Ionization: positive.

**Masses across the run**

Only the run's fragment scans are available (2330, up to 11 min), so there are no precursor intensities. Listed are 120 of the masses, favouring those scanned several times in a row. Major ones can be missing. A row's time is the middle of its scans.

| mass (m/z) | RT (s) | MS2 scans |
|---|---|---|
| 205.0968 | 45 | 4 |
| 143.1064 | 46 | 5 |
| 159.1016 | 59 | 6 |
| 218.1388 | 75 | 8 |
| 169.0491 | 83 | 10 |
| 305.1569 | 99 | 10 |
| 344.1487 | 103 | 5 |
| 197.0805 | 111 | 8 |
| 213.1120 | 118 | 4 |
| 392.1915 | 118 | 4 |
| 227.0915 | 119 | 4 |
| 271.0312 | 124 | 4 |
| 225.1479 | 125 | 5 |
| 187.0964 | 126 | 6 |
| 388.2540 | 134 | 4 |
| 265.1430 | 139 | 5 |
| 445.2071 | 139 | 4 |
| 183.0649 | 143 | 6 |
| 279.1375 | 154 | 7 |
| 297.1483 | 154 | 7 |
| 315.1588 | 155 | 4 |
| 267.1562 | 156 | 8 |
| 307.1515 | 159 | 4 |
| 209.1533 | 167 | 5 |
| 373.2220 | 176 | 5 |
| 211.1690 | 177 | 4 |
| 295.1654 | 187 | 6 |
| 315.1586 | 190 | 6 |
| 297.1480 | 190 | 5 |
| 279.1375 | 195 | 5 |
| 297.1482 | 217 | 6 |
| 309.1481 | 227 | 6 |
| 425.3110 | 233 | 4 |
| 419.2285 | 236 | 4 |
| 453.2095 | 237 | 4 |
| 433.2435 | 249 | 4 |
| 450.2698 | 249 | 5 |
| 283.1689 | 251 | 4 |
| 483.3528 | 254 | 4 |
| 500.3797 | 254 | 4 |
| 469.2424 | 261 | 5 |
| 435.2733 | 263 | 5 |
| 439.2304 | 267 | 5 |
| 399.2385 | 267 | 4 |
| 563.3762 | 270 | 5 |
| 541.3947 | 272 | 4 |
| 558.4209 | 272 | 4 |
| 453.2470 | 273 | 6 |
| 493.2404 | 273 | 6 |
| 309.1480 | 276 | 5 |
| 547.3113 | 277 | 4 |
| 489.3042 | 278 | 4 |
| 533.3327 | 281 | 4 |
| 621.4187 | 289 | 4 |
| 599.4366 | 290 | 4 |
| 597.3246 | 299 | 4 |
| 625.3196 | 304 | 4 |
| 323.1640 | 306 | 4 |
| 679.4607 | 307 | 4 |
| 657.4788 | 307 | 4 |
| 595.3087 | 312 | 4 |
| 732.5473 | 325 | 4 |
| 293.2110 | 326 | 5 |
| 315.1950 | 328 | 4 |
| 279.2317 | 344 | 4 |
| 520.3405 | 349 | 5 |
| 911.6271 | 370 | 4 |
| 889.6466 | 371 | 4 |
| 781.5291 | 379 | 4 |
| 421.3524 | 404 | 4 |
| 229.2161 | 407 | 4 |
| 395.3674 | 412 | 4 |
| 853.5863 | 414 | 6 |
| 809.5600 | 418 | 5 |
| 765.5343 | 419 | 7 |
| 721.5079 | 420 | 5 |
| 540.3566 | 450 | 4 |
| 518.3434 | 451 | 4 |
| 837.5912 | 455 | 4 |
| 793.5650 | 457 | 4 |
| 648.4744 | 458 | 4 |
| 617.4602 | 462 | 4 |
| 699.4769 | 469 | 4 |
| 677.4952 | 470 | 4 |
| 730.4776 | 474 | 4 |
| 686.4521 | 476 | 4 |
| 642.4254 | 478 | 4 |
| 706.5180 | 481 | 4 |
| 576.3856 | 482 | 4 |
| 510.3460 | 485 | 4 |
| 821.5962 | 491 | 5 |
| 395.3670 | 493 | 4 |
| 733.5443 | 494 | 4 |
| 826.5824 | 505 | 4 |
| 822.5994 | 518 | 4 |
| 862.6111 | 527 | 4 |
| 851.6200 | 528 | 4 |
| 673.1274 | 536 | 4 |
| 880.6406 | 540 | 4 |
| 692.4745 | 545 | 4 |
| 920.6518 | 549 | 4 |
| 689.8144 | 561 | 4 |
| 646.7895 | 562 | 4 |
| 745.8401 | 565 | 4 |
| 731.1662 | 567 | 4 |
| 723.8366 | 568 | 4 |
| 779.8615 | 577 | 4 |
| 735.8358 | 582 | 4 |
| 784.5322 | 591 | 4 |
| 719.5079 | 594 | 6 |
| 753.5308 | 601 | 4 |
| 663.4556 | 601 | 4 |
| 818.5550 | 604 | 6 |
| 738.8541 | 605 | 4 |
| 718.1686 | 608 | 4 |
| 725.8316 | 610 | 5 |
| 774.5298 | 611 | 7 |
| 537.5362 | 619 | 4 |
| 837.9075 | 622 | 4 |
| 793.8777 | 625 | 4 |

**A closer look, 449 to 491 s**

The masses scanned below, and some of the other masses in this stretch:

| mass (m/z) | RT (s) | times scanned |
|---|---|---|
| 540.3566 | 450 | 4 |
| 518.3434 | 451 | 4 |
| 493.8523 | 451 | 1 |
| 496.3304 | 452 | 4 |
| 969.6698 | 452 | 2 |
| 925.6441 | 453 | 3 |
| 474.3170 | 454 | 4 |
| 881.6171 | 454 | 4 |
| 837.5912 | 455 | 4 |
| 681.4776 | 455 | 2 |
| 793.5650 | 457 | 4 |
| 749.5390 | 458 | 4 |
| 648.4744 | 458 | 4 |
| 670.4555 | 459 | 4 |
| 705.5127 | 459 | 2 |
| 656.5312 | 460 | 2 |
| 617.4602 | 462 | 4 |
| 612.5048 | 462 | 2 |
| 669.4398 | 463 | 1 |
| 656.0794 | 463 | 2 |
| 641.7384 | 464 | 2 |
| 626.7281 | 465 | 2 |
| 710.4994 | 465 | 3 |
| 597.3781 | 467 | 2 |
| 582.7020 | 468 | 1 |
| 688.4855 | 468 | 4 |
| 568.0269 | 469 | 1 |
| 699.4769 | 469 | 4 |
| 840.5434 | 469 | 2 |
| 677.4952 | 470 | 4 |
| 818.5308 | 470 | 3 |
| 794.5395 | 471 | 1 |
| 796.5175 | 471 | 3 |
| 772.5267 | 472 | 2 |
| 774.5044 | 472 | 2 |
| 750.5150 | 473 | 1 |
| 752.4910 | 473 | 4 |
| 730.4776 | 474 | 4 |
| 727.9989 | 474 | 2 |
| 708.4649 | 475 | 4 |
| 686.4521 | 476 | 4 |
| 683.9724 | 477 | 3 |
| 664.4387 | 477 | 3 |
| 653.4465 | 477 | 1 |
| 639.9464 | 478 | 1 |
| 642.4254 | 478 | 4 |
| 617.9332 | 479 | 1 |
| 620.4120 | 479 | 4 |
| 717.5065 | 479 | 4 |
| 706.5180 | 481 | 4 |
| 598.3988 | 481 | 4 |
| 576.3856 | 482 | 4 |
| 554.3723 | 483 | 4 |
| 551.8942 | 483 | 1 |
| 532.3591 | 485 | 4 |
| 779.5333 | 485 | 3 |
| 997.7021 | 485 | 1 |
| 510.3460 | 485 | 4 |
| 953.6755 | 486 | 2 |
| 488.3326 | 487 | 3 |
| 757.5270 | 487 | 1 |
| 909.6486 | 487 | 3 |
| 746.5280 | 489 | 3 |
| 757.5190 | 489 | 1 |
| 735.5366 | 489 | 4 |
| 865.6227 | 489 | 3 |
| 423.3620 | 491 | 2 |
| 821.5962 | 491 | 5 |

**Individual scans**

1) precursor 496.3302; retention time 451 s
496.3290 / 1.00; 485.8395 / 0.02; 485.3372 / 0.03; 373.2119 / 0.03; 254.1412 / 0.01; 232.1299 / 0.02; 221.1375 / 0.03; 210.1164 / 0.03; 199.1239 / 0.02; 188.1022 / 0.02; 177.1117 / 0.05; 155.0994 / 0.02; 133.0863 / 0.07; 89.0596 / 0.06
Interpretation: Fragments with one fitting formula: 133.0863 C6H13O3+, 89.0596 C4H9O2+.

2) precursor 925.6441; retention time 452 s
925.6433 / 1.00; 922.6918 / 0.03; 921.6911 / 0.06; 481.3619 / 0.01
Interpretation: Tentative composition C46H94NaO16+. This ion alone may not settle the call.

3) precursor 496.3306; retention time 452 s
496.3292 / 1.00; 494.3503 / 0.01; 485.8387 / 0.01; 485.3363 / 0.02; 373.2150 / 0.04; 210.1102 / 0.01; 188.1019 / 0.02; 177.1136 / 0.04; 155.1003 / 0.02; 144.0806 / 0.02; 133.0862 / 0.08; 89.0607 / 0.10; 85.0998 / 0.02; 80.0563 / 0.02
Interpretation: Fragments with one fitting formula: 144.0806 C10H10N+, 133.0862 C6H13O3+.

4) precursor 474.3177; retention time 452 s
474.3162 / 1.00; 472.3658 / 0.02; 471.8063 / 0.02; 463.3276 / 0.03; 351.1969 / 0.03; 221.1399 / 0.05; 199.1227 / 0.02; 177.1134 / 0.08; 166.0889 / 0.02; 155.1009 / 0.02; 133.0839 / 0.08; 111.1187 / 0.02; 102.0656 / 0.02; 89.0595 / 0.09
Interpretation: Fragments with one fitting formula: 102.0656 C3H8N3O+, 89.0595 C4H9O2+.

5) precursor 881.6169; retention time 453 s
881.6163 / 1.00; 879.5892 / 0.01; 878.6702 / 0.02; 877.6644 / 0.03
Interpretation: Tentative composition C44H90NaO15+. This ion alone may not settle the call.

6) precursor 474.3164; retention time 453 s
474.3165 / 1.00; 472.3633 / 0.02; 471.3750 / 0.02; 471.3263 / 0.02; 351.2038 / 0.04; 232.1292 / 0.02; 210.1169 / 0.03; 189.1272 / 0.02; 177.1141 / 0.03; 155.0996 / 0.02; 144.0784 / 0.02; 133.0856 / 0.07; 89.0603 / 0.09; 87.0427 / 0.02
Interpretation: Fragments with one fitting formula: 133.0856 C6H13O3+.

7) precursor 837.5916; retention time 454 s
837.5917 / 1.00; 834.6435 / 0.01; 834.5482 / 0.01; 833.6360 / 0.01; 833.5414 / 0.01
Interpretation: Tentative composition C42H86NaO14+. This ion alone may not settle the call.

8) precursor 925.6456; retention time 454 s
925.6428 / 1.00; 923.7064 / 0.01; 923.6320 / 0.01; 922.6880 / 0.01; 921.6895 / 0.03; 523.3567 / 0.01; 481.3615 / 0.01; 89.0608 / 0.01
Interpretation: Tentative composition C46H94NaO16+. This ion alone may not settle the call.

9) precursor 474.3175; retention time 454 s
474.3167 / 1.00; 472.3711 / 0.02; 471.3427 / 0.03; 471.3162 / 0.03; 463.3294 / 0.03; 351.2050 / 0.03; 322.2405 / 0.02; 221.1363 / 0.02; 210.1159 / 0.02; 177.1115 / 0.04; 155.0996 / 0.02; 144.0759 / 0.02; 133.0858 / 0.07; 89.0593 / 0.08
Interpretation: Fragments with one fitting formula: 144.0759 C5H10N3O2+, 133.0858 C6H13O3+, 89.0593 C4H9O2+.

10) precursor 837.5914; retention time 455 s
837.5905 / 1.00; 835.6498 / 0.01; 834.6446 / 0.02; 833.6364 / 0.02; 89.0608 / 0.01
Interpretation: Tentative composition C42H86NaO14+. This ion alone may not settle the call.

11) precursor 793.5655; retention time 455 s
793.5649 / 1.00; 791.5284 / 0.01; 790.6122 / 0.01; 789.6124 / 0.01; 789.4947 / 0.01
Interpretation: Tentative composition C40H82NaO13+. This ion alone may not settle the call.

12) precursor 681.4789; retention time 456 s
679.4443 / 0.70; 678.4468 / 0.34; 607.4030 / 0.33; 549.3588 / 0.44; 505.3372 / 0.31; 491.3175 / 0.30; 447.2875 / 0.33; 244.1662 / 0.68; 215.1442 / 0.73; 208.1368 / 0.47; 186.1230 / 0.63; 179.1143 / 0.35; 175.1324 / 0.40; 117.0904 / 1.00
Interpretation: Unknown.

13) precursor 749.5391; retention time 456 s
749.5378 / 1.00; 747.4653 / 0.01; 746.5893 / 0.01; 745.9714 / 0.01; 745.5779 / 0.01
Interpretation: Tentative composition C38H78NaO12+. This ion alone may not settle the call.

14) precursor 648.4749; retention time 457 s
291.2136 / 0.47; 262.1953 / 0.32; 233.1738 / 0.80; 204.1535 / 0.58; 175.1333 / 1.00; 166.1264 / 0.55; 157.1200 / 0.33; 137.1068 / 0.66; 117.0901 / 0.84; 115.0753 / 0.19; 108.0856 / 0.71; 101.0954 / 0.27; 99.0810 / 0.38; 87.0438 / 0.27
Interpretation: Fragments with one fitting formula: 137.1068 C8H13N2+, 115.0753 C6H11O2+, 87.0438 C4H7O2+.

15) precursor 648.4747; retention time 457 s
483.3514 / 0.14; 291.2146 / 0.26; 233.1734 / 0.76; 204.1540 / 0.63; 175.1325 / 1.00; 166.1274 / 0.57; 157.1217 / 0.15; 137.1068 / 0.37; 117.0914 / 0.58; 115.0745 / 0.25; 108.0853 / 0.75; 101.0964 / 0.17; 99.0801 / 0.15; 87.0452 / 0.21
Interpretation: Fragments with one fitting formula: 137.1068 C8H13N2+, 117.0914 C6H13O2+, 101.0964 C6H13O+, 99.0801 C6H11O+.

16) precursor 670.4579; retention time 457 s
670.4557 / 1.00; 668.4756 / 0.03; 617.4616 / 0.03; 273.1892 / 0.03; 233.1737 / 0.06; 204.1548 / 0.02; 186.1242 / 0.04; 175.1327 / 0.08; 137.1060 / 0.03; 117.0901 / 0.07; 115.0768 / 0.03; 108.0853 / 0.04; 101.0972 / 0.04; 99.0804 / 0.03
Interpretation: Fragments with one fitting formula: 99.0804 C6H11O+.

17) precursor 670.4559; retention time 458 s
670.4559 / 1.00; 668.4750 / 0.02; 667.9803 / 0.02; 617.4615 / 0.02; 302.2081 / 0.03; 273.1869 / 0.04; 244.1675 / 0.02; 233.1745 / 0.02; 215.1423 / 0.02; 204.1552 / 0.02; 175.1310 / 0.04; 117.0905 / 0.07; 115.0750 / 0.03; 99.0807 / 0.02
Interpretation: Fragments with one fitting formula: 115.0750 C6H11O2+, 99.0807 C6H11O+.

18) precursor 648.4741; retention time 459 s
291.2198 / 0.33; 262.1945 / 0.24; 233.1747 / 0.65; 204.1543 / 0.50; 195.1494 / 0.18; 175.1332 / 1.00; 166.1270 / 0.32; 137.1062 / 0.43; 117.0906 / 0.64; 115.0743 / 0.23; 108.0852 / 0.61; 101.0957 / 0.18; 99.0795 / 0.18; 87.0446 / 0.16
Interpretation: Fragments with one fitting formula: 117.0906 C6H13O2+, 101.0957 C6H13O+.

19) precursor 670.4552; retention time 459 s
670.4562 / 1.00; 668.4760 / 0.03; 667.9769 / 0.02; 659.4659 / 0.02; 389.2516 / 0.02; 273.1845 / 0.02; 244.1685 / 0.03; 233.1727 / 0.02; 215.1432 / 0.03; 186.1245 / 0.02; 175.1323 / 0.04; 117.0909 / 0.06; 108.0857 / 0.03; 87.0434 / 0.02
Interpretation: Fragments with one fitting formula: 117.0909 C6H13O2+, 87.0434 C4H7O2+.

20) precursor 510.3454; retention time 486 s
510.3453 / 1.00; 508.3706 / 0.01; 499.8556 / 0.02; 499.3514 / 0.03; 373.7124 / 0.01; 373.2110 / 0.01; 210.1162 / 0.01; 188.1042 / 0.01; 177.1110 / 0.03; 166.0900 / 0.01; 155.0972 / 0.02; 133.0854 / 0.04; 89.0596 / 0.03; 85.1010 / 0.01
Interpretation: Tentative composition C25H54NO5P2+. This scan alone may not settle the call.

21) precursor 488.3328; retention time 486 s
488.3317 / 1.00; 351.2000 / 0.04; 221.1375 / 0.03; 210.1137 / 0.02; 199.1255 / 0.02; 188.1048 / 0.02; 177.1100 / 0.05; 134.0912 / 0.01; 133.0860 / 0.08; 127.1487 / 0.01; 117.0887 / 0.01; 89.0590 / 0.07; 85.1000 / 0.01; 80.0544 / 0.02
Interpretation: Fragments with one fitting formula: 133.0860 C6H13O3+, 89.0590 C4H9O2+.

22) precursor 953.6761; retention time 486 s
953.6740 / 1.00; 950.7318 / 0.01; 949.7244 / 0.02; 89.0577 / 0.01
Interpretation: Tentative composition C48H98NaO16+. This ion alone may not settle the call.

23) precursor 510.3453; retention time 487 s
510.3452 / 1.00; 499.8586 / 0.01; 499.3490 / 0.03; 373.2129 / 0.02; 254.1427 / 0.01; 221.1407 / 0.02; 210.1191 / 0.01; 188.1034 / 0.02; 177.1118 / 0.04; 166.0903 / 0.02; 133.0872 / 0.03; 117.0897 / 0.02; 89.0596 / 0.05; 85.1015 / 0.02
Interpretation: Tentative composition C25H54NO5P2+. This scan alone may not settle the call.

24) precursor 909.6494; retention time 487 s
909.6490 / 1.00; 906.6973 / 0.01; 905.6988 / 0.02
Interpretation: Tentative composition C46H94NaO15+. This ion alone may not settle the call.

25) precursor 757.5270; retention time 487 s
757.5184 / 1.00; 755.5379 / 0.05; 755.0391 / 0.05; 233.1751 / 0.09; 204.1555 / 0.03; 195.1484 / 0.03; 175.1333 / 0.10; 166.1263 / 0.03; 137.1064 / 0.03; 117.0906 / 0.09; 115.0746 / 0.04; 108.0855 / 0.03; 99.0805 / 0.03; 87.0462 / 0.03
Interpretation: Fragments with one fitting formula: 137.1064 C8H13N2+, 117.0906 C6H13O2+, 99.0805 C6H11O+.

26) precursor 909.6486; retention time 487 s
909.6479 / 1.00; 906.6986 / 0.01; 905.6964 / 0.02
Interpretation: Tentative composition C46H94NaO15+. This ion alone may not settle the call.

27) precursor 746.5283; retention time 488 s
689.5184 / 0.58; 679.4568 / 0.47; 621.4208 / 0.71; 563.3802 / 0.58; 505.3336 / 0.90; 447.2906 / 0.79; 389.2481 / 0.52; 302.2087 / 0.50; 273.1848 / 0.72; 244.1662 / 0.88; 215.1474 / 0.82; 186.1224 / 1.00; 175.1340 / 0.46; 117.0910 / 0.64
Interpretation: Fragments with one fitting formula: 117.0910 C6H13O2+.

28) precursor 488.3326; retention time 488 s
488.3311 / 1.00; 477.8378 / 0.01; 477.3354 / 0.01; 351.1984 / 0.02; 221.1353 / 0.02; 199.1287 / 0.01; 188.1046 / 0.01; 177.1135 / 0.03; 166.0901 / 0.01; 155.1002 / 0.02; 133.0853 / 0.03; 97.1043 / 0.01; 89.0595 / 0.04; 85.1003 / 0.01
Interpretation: Fragments with one fitting formula: 89.0595 C4H9O2+, 85.1003 C6H13+.

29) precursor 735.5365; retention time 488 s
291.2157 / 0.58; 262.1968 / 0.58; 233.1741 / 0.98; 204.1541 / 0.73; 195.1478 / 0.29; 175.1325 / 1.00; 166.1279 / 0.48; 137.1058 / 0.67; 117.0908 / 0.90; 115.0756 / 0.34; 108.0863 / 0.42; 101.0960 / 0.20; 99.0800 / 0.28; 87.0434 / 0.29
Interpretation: Fragments with one fitting formula: 117.0908 C6H13O2+, 115.0756 C6H11O2+, 101.0960 C6H13O+, 99.0800 C6H11O+, 87.0434 C4H7O2+.

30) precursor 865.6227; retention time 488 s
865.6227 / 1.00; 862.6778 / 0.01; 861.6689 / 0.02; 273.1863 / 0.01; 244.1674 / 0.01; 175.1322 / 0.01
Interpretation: Tentative composition C44H90NaO14+. This ion alone may not settle the call.

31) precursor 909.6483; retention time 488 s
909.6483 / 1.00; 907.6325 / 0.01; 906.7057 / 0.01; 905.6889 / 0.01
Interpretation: Tentative composition C46H94NaO15+. This ion alone may not settle the call.

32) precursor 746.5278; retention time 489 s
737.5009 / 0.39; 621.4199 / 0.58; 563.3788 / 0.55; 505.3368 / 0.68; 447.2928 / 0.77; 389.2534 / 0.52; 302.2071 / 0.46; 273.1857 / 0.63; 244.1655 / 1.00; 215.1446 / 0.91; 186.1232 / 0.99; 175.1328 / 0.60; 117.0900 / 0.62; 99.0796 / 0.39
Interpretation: Unknown.

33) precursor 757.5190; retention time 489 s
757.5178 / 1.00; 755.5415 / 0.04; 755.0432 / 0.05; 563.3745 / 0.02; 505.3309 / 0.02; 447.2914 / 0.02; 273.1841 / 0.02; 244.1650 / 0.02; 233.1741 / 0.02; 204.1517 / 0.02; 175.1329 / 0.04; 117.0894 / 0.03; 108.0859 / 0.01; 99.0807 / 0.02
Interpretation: Fragments with one fitting formula: 99.0807 C6H11O+.

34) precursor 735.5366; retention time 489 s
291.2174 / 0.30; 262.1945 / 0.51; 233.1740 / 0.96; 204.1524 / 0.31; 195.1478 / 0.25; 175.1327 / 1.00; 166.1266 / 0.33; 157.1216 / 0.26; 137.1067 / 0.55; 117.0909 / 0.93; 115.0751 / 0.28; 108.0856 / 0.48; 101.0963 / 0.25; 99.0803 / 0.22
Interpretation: Fragments with one fitting formula: 137.1067 C8H13N2+, 117.0909 C6H13O2+, 115.0751 C6H11O2+, 101.0963 C6H13O+, 99.0803 C6H11O+.

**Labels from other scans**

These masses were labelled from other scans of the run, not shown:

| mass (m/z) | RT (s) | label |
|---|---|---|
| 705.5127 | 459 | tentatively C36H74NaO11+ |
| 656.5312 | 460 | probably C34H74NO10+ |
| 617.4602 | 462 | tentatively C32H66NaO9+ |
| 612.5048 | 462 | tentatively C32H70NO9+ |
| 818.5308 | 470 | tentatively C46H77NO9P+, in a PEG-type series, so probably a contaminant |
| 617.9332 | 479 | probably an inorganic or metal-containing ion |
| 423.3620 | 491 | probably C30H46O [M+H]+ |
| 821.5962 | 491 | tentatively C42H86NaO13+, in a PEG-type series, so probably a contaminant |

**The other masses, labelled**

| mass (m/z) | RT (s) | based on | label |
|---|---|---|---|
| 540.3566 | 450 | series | probably a PEG-type polymer or detergent, in a series with steps of C2H4O |
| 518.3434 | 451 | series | probably a PEG-type polymer or detergent, in a series with steps of C2H4O |
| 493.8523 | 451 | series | probably a PEG-type polymer or detergent, in a series with steps of C2H4O |
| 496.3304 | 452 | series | probably a PEG-type polymer or detergent, in a series with steps of C2H4O |
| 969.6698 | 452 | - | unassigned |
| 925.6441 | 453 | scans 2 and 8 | tentatively C46H94NaO16+ |
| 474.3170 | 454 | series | probably a PEG-type polymer or detergent, in a series with steps of C2H4O |
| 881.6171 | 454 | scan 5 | tentatively C44H90NaO15+ |
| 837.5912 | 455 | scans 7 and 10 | tentatively C42H86NaO14+ |
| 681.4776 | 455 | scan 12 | unassigned |
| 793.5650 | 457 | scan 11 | tentatively C40H82NaO13+ |
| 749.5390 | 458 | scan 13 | tentatively C38H78NaO12+ |
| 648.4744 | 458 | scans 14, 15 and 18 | unassigned |
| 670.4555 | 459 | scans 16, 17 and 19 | unassigned |
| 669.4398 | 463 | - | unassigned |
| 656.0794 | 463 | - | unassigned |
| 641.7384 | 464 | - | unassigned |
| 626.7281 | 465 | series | probably a PEG-type polymer or detergent, in a series with steps of C2H4O |
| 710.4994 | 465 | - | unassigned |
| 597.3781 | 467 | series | probably a PEG-type polymer or detergent, in a series with steps of C2H4O |
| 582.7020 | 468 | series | probably a PEG-type polymer or detergent, in a series with steps of C2H4O |
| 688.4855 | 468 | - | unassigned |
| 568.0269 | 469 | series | probably a PEG-type polymer or detergent, in a series with steps of C2H4O |
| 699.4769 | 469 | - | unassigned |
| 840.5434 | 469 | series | probably a PEG-type polymer or detergent, in a series with steps of C2H4O |
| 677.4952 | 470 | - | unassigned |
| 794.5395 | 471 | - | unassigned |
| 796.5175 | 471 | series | probably a PEG-type polymer or detergent, in a series with steps of C2H4O |
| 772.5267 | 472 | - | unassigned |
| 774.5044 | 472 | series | probably a PEG-type polymer or detergent, in a series with steps of C2H4O |
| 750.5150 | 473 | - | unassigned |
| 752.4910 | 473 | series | probably a PEG-type polymer or detergent, in a series with steps of C2H4O |
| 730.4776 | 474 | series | probably a PEG-type polymer or detergent, in a series with steps of C2H4O |
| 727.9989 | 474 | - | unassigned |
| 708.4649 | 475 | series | probably a PEG-type polymer or detergent, in a series with steps of C2H4O |
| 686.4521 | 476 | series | probably a PEG-type polymer or detergent, in a series with steps of C2H4O |
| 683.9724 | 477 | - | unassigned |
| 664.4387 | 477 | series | probably a PEG-type polymer or detergent, in a series with steps of C2H4O |
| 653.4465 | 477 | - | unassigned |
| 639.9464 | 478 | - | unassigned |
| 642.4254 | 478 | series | probably a PEG-type polymer or detergent, in a series with steps of C2H4O |
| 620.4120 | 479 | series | probably a PEG-type polymer or detergent, in a series with steps of C2H4O |
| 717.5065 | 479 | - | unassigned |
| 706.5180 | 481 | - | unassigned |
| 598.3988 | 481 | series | probably a PEG-type polymer or detergent, in a series with steps of C2H4O |
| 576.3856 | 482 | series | probably a PEG-type polymer or detergent, in a series with steps of C2H4O |
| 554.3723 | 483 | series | probably a PEG-type polymer or detergent, in a series with steps of C2H4O |
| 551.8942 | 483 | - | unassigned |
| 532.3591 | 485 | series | probably a PEG-type polymer or detergent, in a series with steps of C2H4O |
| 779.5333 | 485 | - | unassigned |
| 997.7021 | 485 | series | probably a PEG-type polymer or detergent, in a series with steps of C2H4O |
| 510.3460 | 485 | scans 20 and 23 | tentatively C25H54NO5P2+, in a PEG-type series, so probably a contaminant |
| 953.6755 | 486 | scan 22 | tentatively C48H98NaO16+, in a PEG-type series, so probably a contaminant |
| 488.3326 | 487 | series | probably a PEG-type polymer or detergent, in a series with steps of C2H4O |
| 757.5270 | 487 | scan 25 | unassigned |
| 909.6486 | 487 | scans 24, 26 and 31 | tentatively C46H94NaO15+, in a PEG-type series, so probably a contaminant |
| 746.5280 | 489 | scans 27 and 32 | unassigned |
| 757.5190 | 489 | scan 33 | unassigned |
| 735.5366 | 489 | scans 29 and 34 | unassigned |
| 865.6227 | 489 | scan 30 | tentatively C44H90NaO14+, in a PEG-type series, so probably a contaminant |